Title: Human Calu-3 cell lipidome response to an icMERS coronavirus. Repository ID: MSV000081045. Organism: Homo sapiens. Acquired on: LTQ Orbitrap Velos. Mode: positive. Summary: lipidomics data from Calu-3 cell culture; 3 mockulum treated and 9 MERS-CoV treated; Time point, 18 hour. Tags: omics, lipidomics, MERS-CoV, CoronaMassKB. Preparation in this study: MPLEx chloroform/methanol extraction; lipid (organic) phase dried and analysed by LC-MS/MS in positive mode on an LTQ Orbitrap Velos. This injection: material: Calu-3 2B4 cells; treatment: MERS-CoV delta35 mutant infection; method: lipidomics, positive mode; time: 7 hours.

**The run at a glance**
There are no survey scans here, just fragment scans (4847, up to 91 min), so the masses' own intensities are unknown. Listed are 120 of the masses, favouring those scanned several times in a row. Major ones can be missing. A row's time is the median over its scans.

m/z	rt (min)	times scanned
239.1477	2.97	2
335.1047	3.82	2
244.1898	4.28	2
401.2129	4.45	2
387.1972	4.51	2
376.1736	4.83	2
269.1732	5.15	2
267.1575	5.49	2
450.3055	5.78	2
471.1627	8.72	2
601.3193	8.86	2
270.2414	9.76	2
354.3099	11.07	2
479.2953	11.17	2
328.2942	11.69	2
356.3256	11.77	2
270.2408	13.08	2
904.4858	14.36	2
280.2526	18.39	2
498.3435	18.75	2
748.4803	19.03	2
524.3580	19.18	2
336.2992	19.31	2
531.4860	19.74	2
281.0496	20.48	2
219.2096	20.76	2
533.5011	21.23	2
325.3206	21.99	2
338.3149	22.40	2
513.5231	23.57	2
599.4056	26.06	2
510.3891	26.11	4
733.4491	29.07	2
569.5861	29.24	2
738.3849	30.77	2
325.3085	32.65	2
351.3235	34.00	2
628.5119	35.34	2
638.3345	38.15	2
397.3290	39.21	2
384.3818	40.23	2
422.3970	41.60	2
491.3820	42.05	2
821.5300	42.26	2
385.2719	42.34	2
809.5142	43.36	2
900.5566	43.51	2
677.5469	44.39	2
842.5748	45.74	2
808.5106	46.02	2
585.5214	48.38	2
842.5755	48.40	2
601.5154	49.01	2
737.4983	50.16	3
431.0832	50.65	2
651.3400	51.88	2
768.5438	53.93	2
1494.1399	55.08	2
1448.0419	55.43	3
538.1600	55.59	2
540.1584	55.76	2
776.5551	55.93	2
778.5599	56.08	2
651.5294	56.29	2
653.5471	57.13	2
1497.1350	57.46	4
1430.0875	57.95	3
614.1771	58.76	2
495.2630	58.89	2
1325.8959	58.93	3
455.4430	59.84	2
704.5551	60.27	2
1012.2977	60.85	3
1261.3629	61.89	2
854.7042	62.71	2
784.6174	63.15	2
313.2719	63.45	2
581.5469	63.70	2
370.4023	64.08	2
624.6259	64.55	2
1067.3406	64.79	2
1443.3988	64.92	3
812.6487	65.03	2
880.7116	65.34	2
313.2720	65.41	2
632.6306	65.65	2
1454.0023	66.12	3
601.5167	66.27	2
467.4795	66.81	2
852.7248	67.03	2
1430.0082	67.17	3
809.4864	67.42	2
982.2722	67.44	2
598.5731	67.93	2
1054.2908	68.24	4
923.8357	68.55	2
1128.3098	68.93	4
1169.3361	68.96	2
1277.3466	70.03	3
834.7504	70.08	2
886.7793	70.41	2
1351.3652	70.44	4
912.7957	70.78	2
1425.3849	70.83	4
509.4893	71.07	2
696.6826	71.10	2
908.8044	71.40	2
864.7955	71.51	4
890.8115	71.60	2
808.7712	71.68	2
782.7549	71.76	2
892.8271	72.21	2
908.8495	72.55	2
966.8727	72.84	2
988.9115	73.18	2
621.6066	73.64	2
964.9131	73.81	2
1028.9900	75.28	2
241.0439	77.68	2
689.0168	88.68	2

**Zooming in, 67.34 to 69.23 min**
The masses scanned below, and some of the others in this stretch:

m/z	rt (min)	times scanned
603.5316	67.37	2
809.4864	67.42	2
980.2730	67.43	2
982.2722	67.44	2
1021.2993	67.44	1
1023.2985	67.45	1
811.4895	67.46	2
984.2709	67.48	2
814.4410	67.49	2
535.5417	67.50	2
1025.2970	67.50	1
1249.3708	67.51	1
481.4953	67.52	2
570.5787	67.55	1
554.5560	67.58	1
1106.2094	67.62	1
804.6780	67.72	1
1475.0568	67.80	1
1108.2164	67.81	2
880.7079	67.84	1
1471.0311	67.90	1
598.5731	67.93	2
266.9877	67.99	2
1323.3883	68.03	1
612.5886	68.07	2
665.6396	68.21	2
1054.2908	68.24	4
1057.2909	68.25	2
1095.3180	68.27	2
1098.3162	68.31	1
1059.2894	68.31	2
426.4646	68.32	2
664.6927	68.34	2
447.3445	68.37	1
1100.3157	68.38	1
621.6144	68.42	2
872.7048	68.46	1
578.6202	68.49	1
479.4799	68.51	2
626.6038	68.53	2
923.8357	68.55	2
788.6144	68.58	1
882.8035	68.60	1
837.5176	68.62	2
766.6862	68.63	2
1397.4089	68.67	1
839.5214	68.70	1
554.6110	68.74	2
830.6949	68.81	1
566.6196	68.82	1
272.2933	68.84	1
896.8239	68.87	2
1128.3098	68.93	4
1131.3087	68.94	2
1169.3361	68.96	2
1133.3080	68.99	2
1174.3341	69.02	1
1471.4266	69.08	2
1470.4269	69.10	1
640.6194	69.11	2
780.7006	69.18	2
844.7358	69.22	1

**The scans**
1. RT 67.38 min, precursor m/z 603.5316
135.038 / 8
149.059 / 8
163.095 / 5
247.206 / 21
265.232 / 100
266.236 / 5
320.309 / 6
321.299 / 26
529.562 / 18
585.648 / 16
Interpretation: Tentative composition C39H71O4+.

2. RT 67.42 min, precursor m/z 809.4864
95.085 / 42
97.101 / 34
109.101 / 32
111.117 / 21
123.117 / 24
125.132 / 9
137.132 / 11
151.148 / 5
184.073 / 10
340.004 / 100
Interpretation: Small ions: 137.132 C10H17+, 125.132 C9H17+, 123.117 C9H15+, 111.117 C8H15+, 109.101 C8H13+, 97.101 C7H13+, 95.085 C7H11+.

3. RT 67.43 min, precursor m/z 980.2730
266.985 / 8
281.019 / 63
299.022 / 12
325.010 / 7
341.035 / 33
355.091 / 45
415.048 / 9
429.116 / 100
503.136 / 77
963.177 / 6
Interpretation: Reads as siloxane background ion. A better scan would help confirm this.

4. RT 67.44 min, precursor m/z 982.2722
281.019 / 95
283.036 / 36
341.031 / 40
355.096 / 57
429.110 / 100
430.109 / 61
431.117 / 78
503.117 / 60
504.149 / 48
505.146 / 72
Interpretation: Reads as siloxane background ion. A better scan would help confirm this.

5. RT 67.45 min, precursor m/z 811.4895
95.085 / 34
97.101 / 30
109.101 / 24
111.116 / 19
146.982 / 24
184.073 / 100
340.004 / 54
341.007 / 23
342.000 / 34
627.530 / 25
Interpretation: Small ions: 111.116 C8H15+, 109.101 C8H13+, 97.101 C7H13+, 95.085 C7H11+.

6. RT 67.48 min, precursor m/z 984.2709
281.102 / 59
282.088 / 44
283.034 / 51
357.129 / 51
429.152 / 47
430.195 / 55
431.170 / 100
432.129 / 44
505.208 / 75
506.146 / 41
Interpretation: Reads as siloxane background ion. A better scan would help confirm this.

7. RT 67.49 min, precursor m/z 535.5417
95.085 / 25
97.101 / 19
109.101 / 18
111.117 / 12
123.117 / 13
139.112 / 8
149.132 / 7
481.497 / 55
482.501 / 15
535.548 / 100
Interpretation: Reads as inorganic or metal-containing ion. A better scan would help confirm this.

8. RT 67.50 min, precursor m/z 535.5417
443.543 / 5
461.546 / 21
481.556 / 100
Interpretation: Reads as inorganic or metal-containing ion. A better scan would help confirm this.

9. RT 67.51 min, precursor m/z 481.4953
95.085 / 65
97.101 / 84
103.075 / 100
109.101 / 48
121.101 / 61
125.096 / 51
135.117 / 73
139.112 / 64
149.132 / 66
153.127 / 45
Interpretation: Tentative composition C32H65O2+.
Peaks: 95.085 C7H11+; 97.101 C7H13+; 103.075 C5H11O2+; 109.101 C8H13+; 121.101 C9H13+; 125.096 C8H13O+; 135.117 C10H15+; 139.112 C9H15O+; 149.132 C11H17+; 153.127 C10H17O+

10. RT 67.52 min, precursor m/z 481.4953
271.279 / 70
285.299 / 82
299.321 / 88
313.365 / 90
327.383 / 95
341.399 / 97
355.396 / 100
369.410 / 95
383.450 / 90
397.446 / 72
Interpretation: Tentative composition C32H65O2+. A better scan would help confirm this. Some main peaks are unassigned, so the spectrum may be mixed.

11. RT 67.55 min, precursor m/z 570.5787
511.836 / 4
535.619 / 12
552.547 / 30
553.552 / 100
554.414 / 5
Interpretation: Tentative composition C36H76NO3+.

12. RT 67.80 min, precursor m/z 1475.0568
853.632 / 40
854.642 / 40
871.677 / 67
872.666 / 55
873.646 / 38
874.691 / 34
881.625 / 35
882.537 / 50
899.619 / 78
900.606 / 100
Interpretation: Tentative composition C81H154NO17P2+. A better scan would help confirm this. Some main peaks are unassigned, so the spectrum may be mixed.

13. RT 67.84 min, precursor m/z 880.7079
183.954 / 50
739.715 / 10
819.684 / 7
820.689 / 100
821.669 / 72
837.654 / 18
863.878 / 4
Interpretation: Tentative composition C50H100NNaO7P+. This ion alone may not settle the call.

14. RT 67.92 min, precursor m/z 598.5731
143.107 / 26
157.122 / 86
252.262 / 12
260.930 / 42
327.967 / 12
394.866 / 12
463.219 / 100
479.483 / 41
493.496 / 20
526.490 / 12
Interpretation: Tentative composition C37H76NO4+.

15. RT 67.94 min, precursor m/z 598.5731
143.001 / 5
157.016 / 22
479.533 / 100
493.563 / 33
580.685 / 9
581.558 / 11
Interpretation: Tentative composition C37H76NO4+. A better scan would help confirm this. Some main peaks are unassigned, so the spectrum may be mixed.

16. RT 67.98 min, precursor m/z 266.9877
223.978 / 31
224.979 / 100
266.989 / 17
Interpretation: Reads as inorganic or metal-containing ion.

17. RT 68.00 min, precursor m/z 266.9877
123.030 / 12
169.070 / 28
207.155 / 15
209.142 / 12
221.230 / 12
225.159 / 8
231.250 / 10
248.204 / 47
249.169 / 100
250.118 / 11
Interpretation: Reads as inorganic or metal-containing ion. A better scan would help confirm this.

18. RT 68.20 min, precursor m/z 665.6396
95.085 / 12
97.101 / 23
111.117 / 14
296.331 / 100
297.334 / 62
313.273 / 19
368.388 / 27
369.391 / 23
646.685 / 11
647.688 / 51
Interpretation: Tentative composition C43H85O4+. A better scan would help confirm this. Some main peaks are unassigned, so the spectrum may be mixed.

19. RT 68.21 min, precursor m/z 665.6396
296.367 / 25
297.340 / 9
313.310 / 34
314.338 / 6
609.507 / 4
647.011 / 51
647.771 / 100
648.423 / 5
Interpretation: Tentative composition C43H85O4+. This ion alone may not settle the call. Some main peaks are unassigned, so the spectrum may be mixed.

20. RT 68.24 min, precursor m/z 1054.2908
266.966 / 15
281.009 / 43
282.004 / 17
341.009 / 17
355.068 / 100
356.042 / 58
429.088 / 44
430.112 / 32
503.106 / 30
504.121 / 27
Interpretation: Reads as siloxane background ion. A better scan would help confirm this.

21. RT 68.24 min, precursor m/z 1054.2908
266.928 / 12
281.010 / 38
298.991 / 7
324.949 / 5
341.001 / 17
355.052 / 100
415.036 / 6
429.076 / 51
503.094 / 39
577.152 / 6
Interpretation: Reads as siloxane background ion. A better scan would help confirm this.

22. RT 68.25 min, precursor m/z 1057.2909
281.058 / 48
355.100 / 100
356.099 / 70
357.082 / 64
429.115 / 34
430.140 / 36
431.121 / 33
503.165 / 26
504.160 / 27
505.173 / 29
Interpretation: Reads as siloxane background ion. A better scan would help confirm this.

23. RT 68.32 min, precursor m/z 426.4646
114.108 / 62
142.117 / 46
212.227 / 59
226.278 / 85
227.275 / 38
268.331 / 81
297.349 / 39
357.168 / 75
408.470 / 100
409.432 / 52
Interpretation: The ion is C28H60NO+. A better scan would help confirm this. Some main peaks are unassigned, so the spectrum may be mixed.

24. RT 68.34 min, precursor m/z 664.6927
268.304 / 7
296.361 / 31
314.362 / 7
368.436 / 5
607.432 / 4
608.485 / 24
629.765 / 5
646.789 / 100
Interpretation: The ion is C44H90NO2+. A better scan would help confirm this. Some main peaks are unassigned, so the spectrum may be mixed.

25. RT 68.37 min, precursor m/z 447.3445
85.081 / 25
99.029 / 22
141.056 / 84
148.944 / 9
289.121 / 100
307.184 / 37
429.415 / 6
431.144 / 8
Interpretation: Tentative composition C28H47O4+. A better scan would help confirm this. Some main peaks are unassigned, so the spectrum may be mixed.

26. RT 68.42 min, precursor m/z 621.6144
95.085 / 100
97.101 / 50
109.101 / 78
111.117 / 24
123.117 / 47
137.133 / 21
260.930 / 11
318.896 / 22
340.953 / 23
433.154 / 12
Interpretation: Tentative composition C41H81O3+.
Peaks: 95.085 C7H11+; 97.101 C7H13+; 109.101 C8H13+; 111.117 C8H15+; 123.117 C9H15+; 137.133 C10H17+

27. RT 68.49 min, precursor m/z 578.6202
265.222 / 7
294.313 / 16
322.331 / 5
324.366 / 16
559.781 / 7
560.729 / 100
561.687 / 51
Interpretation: The ion is C39H80NO+. A better scan would help confirm this.

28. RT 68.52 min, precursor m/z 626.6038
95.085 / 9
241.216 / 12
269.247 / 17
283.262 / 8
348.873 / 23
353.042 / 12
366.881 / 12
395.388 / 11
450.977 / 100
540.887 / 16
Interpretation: The ion is C39H80NO4+. A better scan would help confirm this.

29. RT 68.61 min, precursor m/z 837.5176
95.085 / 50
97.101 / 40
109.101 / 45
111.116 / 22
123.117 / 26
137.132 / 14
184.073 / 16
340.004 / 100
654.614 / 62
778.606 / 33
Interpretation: Small ions: 137.132 C10H17+, 123.117 C9H15+, 111.116 C8H15+, 109.101 C8H13+, 97.101 C7H13+, 95.085 C7H11+.

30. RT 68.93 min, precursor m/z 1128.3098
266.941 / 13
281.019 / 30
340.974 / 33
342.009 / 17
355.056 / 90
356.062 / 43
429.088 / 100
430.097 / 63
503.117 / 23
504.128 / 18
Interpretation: Reads as siloxane background ion. A better scan would help confirm this.

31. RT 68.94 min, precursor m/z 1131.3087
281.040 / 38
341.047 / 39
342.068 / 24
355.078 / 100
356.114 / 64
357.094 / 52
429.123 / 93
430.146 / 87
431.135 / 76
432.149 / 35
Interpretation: Tentative composition C50H60NaO28+.
Peaks: 341.047 C12H14NaO10+; 355.078 C17H16NaO7+; 357.094 C17H18NaO7+; 430.146 C19H26O11+•; 431.135 C13H28NaO14+

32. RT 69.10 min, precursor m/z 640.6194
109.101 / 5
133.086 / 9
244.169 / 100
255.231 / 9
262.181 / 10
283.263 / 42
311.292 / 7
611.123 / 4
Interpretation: Tentative composition C40H82NO4+. A better scan would help confirm this.

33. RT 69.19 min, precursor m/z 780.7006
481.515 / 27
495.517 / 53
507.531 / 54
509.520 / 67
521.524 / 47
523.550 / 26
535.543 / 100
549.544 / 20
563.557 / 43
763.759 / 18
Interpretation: Tentative composition C48H94NO6+. A better scan would help confirm this.

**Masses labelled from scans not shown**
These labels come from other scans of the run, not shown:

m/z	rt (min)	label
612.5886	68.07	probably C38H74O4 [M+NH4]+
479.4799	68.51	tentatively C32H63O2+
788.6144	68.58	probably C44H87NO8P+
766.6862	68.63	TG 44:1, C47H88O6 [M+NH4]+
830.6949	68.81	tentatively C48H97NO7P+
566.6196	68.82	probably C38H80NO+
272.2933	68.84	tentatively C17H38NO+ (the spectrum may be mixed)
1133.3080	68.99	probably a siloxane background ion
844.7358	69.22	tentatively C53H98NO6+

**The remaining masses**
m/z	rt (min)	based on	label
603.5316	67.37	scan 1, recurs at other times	tentatively C39H71O4+ (perhaps background, or a peak's tail)
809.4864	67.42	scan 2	unknown
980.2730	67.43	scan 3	probably a siloxane background ion
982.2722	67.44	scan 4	probably a siloxane background ion
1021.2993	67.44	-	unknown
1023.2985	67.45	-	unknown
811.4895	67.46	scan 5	unknown
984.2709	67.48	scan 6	probably a siloxane background ion
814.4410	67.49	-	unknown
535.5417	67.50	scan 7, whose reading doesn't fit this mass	unknown
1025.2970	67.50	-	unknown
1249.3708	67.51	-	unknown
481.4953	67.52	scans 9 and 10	tentatively C32H65O2+
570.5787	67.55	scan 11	tentatively C36H76NO3+
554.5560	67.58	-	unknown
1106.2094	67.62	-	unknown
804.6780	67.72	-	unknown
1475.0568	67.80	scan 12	tentatively C81H154NO17P2+ (the spectrum may be mixed)
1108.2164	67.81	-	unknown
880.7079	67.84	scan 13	tentatively C50H100NNaO7P+
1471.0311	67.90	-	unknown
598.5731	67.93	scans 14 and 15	tentatively C37H76NO4+
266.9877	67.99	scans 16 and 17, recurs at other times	probably an inorganic or metal-containing ion (perhaps background, or a peak's tail)
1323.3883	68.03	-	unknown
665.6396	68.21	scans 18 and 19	tentatively C43H85O4+ (the spectrum may be mixed)
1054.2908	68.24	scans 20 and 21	probably a siloxane background ion
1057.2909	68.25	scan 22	probably a siloxane background ion
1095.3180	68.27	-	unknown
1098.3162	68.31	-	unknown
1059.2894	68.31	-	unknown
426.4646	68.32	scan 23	probably C28H60NO+ (the spectrum may be mixed)
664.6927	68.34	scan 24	probably C44H90NO2+ (the spectrum may be mixed)
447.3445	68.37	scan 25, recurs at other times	tentatively C28H47O4+ (the spectrum may be mixed) (perhaps background, or a peak's tail)
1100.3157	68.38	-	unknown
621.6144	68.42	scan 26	tentatively C41H81O3+
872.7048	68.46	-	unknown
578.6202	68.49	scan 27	probably C39H80NO+
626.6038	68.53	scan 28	probably C39H80NO4+
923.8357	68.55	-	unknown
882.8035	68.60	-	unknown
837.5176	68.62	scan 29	unknown
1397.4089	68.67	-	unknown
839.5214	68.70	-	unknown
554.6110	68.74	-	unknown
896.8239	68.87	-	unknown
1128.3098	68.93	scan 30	probably a siloxane background ion
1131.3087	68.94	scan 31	tentatively C50H60NaO28+
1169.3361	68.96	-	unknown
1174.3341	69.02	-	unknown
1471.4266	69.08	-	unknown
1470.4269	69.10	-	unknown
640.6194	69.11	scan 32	tentatively C40H82NO4+
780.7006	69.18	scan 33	tentatively C48H94NO6+